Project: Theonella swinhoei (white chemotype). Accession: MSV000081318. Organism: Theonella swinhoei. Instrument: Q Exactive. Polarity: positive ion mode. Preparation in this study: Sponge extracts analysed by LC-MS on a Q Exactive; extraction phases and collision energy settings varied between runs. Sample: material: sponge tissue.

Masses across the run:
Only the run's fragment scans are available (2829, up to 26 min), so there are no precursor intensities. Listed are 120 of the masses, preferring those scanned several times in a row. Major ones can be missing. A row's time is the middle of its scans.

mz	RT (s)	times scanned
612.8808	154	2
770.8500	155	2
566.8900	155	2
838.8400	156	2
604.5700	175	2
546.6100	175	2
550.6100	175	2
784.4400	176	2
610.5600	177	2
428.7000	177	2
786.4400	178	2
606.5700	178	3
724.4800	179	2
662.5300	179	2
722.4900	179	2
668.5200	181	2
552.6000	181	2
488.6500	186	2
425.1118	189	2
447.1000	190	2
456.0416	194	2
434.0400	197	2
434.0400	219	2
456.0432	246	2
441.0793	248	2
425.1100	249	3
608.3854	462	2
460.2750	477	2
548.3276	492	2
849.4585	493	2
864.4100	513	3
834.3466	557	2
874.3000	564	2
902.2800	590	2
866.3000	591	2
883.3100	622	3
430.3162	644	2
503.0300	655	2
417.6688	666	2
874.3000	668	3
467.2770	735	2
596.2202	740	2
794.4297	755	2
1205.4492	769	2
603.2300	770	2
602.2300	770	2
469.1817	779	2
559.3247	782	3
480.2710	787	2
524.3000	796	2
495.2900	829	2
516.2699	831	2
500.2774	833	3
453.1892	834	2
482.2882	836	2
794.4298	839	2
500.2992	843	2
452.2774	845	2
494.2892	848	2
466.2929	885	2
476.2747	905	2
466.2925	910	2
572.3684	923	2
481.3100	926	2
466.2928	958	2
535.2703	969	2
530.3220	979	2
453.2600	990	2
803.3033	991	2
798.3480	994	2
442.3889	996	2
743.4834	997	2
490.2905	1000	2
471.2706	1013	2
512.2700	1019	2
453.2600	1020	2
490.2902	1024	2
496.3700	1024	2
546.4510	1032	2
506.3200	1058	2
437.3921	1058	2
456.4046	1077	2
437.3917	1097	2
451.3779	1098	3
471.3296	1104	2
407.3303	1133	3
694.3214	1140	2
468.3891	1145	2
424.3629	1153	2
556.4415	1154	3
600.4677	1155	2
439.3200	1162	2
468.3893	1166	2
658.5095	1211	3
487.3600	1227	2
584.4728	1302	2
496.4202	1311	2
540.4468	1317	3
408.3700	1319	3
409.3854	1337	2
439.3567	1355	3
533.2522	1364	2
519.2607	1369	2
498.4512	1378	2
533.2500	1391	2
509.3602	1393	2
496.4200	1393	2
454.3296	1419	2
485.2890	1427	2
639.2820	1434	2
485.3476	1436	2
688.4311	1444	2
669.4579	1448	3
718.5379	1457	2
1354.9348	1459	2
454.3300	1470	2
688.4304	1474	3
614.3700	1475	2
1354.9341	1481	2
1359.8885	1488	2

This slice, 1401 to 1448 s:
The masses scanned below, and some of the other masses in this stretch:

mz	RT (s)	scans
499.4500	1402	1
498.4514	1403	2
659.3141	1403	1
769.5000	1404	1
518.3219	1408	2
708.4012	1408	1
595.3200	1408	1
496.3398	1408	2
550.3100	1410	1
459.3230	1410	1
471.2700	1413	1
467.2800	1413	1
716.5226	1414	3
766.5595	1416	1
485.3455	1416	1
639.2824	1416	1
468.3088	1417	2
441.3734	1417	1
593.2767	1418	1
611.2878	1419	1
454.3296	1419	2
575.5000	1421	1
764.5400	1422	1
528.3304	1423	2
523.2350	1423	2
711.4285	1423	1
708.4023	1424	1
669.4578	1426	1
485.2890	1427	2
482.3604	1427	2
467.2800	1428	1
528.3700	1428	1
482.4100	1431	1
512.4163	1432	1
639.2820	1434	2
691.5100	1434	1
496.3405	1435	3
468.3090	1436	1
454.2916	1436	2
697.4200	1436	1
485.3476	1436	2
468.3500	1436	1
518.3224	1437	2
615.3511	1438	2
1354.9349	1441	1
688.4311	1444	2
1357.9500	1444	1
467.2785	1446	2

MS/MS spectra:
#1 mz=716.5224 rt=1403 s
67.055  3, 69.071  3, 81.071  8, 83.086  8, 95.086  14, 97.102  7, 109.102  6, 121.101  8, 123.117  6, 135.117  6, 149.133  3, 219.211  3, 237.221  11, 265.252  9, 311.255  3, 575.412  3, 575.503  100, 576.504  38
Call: Lipid: PE 34:2 (C39H74NO8P, [M+H]+). Sum composition; the individual chains are not resolved.
Fragment ions:
  237.221 C16H29O+
  135.117 C10H15+
  123.117 C9H15+
  121.101 C9H13+
  109.102 C8H13+
  97.102 C7H13+
  95.086 C7H11+
  83.086 C6H11+
  81.071 C6H9+

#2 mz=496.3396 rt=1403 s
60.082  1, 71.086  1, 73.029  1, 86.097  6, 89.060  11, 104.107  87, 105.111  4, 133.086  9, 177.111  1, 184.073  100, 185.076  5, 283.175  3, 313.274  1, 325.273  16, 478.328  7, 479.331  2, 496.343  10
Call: LPC 16:0, C24H50NO7P, [M+H]+; lysophosphatidylcholine by its class-specific fragments.
Fragment ions:
  496.343 C24H51NO7P+ (precursor)
  184.073 C5H15NO4P+
  104.107 C5H14NO+
  86.097 C5H12N+

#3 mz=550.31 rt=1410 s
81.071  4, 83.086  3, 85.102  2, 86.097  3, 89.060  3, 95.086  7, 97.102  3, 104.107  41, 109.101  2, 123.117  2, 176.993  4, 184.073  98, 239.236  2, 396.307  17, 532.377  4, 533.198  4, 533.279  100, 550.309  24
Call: Fragments with one fitting formula: 104.107 C5H14NO+, 95.086 C7H11+. Commonly read as 104.107 (choline), though other structures fit. No formula scored well. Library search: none.

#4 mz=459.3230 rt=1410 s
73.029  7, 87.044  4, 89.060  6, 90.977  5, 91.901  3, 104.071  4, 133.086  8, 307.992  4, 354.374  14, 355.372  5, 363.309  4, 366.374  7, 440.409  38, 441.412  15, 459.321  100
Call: Fragments with one fitting formula: 133.086 C6H13O3+, 104.071 C4H10NO2+, 89.060 C4H9O2+, 87.044 C4H7O2+, 73.029 C3H5O2+. Commonly read as 133.086 (polyethylene glycol unit), 89.060 (polyethylene glycol unit), though other structures fit. No formula scored well. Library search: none.

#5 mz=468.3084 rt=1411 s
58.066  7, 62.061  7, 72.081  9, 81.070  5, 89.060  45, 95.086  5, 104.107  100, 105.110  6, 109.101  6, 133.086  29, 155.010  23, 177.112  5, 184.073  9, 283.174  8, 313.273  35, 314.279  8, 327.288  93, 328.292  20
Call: The ion is best explained as C22H47NO7P+.
Fragment ions:
  184.073 C5H15NO4P+
  177.112 C8H17O4+
  155.010 C3H8O5P+
  133.086 C6H13O3+
  109.101 C8H13+
  104.107 C5H14NO+
  95.086 C7H11+
  89.060 C4H9O2+
  81.070 C6H9+
  72.081 C4H10N+
  62.061 C2H8NO+
  58.066 C3H8N+

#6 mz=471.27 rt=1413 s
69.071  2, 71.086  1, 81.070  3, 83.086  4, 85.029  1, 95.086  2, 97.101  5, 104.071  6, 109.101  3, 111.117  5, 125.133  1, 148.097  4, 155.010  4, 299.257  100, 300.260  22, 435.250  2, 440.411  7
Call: Fragments with one fitting formula: 104.071 C4H10NO2+, 97.101 C7H13+. No formula scored well. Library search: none.

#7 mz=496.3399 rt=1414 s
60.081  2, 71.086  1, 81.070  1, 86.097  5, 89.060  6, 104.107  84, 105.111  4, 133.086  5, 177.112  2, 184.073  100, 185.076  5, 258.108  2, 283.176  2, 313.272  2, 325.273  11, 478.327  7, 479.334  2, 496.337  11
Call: LPC 16:0, C24H50NO7P, [M+H]+; lysophosphatidylcholine by its class-specific fragments. Branching and the place of the chain on the backbone are not determined.
Fragment ions:
  496.337 C24H51NO7P+ (precursor)
  184.073 C5H15NO4P+
  104.107 C5H14NO+
  86.097 C5H12N+

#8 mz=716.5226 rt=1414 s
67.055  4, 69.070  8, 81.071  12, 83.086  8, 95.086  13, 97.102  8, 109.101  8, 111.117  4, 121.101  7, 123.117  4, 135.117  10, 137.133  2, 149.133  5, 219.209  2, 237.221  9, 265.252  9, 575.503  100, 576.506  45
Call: phosphatidylethanolamine; PE 34:2; C39H74NO8P; [M+H]+.
Fragment ions:
  575.503 C37H67O4+
  265.252 C18H33O+
  149.133 C11H17+
  135.117 C10H15+
  121.101 C9H13+
  111.117 C8H15+
  109.101 C8H13+
  97.102 C7H13+
  95.086 C7H11+
  83.086 C6H11+
  81.071 C6H9+
  69.070 C5H9+
  67.055 C5H7+

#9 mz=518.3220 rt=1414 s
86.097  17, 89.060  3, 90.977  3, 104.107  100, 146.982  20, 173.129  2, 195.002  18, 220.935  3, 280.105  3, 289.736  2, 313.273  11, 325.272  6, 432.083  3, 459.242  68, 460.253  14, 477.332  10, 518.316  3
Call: Lipid LPC 16:0 (C24H50NO7P, [M+Na]+), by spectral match. Compound class: lysophosphatidylcholine.
Fragment ions:
  146.982 C2H5NaO4P+
  104.107 C5H14NO+
  86.097 C5H12N+

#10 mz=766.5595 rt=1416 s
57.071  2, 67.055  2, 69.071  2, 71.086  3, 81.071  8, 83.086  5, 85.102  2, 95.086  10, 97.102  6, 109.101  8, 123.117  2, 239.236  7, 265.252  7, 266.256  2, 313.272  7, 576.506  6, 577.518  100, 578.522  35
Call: Level 3: PG 34:1 | C40H77O10P | [M+NH4]+.
Fragment ions:
  109.101 C8H13+
  97.102 C7H13+
  95.086 C7H11+
  83.086 C6H11+
  81.071 C6H9+

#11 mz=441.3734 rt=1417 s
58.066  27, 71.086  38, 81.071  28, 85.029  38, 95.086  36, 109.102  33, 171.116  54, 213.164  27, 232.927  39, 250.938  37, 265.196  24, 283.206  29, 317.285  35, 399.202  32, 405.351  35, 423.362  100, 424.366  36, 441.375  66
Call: Fragments with one fitting formula: 109.102 C8H13+, 95.086 C7H11+, 85.029 C4H5O2+, 81.071 C6H9+, 71.086 C5H11+. No formula scored well. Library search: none.

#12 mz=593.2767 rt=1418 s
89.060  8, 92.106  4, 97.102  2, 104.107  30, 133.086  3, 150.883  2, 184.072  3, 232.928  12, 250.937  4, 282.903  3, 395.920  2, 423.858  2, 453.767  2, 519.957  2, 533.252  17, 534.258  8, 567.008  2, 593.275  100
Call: Fragments with one fitting formula: 133.086 C6H13O3+, 104.107 C5H14NO+, 97.102 C7H13+, 89.060 C4H9O2+. Commonly read as 104.107 (choline), 89.060 (polyethylene glycol unit), though other structures fit. No formula scored well. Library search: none.

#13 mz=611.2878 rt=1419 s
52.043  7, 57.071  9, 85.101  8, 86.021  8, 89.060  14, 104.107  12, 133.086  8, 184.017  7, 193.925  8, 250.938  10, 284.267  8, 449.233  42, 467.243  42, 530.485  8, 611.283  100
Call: Fragments with one fitting formula: 133.086 C6H13O3+, 104.107 C5H14NO+, 89.060 C4H9O2+, 85.101 C6H13+, 57.071 C4H9+. Commonly read as 133.086 (polyethylene glycol unit), 104.107 (choline), 89.060 (polyethylene glycol unit), though other structures fit. No formula scored well. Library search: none.

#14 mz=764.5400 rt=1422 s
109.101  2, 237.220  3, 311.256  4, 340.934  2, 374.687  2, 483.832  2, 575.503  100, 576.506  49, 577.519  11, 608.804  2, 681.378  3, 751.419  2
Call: Level 3: PG 34:2 | C40H75O10P | [M+NH4]+.
Fragment ions:
  577.519 C37H69O4+

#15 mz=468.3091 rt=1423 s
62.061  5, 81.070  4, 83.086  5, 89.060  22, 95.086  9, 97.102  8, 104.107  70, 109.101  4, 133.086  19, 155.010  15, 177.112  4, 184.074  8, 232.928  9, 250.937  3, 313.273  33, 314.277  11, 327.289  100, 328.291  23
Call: The ion is best explained as C22H47NO7P+.
Fragment ions:
  184.074 C5H15NO4P+
  155.010 C3H8O5P+
  133.086 C6H13O3+
  104.107 C5H14NO+
  97.102 C7H13+
  95.086 C7H11+
  89.060 C4H9O2+
  83.086 C6H11+
  62.061 C2H8NO+

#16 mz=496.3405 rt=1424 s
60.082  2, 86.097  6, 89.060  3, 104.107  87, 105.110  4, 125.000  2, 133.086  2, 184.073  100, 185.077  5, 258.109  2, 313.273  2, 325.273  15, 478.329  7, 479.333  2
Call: Lipid: LPC 16:0 (C24H50NO7P, [M+H]+).
Fragment ions:
  478.329 C24H49NO6P+
  184.073 C5H15NO4P+
  104.107 C5H14NO+
  86.097 C5H12N+

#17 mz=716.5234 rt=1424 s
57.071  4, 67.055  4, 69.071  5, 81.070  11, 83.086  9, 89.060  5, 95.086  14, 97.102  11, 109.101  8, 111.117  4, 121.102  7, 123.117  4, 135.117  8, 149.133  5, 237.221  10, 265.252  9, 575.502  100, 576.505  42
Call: [M+H]+ of PE 34:2, C39H74NO8P (rule-based lipid annotation).
Fragment ions:
  237.221 C16H29O+
  149.133 C11H17+
  135.117 C10H15+
  123.117 C9H15+
  121.102 C9H13+
  109.101 C8H13+
  97.102 C7H13+
  95.086 C7H11+
  83.086 C6H11+
  81.070 C6H9+
  69.071 C5H9+
  67.055 C5H7+

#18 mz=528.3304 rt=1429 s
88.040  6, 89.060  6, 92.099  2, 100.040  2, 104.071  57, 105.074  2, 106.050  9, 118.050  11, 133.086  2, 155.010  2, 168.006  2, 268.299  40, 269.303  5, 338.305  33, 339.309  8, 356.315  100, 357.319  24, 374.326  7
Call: Fragments with one fitting formula: 118.050 C4H8NO3+, 106.050 C3H8NO3+, 104.071 C4H10NO2+, 89.060 C4H9O2+, 88.040 C3H6NO2+. No formula scored well. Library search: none.

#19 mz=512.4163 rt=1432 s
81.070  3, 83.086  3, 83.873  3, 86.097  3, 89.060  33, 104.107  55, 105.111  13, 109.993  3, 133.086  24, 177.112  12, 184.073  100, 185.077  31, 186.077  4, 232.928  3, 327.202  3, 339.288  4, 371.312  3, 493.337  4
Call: Fragments with one fitting formula: 104.107 C5H14NO+, 89.060 C4H9O2+. Commonly read as 104.107 (choline), 89.060 (polyethylene glycol unit), though other structures fit. No formula scored well. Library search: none.

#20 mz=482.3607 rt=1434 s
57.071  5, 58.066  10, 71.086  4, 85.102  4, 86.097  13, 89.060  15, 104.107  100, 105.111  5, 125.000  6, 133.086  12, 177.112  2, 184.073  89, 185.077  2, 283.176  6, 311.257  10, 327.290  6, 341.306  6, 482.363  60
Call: Tentative: LPC O-16:0 (C24H52NO6P, [M+H]+). Belongs to ether lysophosphatidylcholine.
Fragment ions:
  482.363 C24H53NO6P+ (precursor)
  184.073 C5H15NO4P+
  125.000 C2H6O4P+
  104.107 C5H14NO+
  86.097 C5H12N+
  85.102 C6H13+
  71.086 C5H11+
  57.071 C4H9+

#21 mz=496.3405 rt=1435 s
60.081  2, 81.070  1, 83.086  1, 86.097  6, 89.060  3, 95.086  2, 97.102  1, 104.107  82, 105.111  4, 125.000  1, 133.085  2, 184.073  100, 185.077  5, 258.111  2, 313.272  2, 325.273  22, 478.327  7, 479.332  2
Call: Fragments are those of a lysophosphatidylcholine. Mass fits LPC 16:0, C24H50NO7P, as [M+H]+.
Fragment ions:
  184.073 C5H15NO4P+
  104.107 C5H14NO+
  86.097 C5H12N+

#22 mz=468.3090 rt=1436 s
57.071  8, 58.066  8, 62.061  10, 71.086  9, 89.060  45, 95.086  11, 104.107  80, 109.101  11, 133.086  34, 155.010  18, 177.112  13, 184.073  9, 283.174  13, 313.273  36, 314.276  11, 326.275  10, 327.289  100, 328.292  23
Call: The ion is best explained as C22H47NO7P+.
Fragment ions:
  184.073 C5H15NO4P+
  177.112 C8H17O4+
  155.010 C3H8O5P+
  133.086 C6H13O3+
  109.101 C8H13+
  104.107 C5H14NO+
  95.086 C7H11+
  89.060 C4H9O2+
  71.086 C5H11+
  62.061 C2H8NO+
  58.066 C3H8N+
  57.071 C4H9+

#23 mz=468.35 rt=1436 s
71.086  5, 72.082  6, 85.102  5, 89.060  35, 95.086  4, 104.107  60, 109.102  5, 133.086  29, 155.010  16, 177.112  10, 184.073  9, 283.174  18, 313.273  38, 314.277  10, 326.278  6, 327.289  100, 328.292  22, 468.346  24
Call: Fragments with one fitting formula: 133.086 C6H13O3+, 109.102 C8H13+, 104.107 C5H14NO+, 89.060 C4H9O2+, 85.102 C6H13+. Commonly read as 133.086 (polyethylene glycol unit), 104.107 (choline), 89.060 (polyethylene glycol unit), though other structures fit. No formula scored well. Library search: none.

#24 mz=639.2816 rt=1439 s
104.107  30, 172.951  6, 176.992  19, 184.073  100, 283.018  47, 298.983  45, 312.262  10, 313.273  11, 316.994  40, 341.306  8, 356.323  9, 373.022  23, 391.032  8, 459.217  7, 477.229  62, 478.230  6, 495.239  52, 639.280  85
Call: Fragments with one fitting formula: 104.107 C5H14NO+. Commonly read as 104.107 (choline), though other structures fit. No formula scored well. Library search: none.

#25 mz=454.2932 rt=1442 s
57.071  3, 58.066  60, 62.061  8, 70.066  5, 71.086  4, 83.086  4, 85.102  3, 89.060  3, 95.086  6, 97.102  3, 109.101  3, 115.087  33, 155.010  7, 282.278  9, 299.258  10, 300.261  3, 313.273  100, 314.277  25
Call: [M+H]+ of LPE 16:0, C21H44NO7P (rule-based lipid annotation).
Fragment ions:
  299.258 C18H35O3+
  155.010 C3H8O5P+
  95.086 C7H11+
  71.086 C5H11+
  70.066 C4H8N+
  62.061 C2H8NO+
  58.066 C3H8N+

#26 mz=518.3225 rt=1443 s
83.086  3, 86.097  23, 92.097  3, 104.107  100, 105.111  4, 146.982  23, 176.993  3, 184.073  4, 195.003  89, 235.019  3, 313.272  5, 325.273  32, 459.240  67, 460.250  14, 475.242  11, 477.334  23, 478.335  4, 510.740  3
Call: Fragments with one fitting formula: 104.107 C5H14NO+, 86.097 C5H12N+. Commonly read as 104.107 (choline), though other structures fit. No formula scored well. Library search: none.

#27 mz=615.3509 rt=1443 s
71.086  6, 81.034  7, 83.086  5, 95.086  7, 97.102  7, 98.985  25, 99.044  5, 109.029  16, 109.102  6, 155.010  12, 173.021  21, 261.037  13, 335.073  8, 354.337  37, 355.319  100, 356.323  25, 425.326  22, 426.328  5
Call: Fragments with one fitting formula: 109.102 C8H13+, 109.029 C6H5O2+, 99.044 C5H7O2+, 97.102 C7H13+, 95.086 C7H11+, 81.034 C5H5O+, 71.086 C5H11+. No formula scored well. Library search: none.

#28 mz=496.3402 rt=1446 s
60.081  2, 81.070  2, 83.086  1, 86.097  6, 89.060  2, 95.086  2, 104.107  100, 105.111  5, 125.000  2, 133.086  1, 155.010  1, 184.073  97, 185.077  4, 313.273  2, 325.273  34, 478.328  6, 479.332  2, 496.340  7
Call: Level 3: LPC 16:0 | C24H50NO7P | [M+H]+. The spectrum gives chain length, not branching or attachment site.
Fragment ions:
  496.340 C24H51NO7P+ (precursor)
  184.073 C5H15NO4P+
  104.107 C5H14NO+
  86.097 C5H12N+

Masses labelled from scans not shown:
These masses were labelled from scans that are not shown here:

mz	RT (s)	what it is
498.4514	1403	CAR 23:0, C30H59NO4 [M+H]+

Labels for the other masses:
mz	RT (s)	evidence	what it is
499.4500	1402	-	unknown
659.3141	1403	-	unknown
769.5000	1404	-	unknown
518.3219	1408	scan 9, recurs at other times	putatively LPC 16:0, C24H50NO7P [M+Na]+ (perhaps background, or a peak's tail)
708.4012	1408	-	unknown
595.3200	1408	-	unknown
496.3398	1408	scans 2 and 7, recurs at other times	LPC 16:0, C24H50NO7P [M+H]+ (perhaps background, or a peak's tail)
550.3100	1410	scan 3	unknown
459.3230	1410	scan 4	unknown
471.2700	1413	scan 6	unknown
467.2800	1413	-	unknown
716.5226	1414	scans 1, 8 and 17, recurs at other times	PE 34:2, C39H74NO8P [M+H]+ (perhaps background, or a peak's tail)
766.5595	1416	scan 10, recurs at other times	PG 34:1 or its isomer BMP, C40H77O10P [M+NH4]+ (perhaps background, or a peak's tail)
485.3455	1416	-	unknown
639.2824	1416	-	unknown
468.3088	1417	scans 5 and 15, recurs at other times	C22H47NO7P+ (perhaps background, or a peak's tail)
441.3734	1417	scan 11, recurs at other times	unknown (perhaps background, or a peak's tail)
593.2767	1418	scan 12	unknown
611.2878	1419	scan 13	unknown
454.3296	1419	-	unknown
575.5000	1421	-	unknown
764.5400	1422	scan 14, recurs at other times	PG 34:2 or its isomer BMP, C40H75O10P [M+NH4]+ (perhaps background, or a peak's tail)
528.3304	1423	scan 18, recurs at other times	unknown (perhaps background, or a peak's tail)
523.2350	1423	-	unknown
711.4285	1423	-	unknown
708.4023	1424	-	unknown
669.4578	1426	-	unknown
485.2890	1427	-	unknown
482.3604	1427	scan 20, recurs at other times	tentatively LPC O-16:0 or an isomer, C24H52NO6P [M+H]+ (perhaps background, or a peak's tail)
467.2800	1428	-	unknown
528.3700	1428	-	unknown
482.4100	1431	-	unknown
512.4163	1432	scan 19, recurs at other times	unknown (perhaps background, or a peak's tail)
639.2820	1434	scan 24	unknown
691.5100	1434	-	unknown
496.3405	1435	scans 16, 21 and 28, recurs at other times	LPC 16:0, C24H50NO7P [M+H]+ (perhaps background, or a peak's tail)
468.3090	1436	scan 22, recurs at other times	C22H47NO7P+ (perhaps background, or a peak's tail)
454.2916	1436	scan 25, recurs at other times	LPE 16:0, C21H44NO7P [M+H]+ (perhaps background, or a peak's tail)
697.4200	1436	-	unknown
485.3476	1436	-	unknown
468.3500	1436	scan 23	unknown
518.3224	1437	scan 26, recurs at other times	unknown (perhaps background, or a peak's tail)
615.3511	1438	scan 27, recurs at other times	unknown (perhaps background, or a peak's tail)
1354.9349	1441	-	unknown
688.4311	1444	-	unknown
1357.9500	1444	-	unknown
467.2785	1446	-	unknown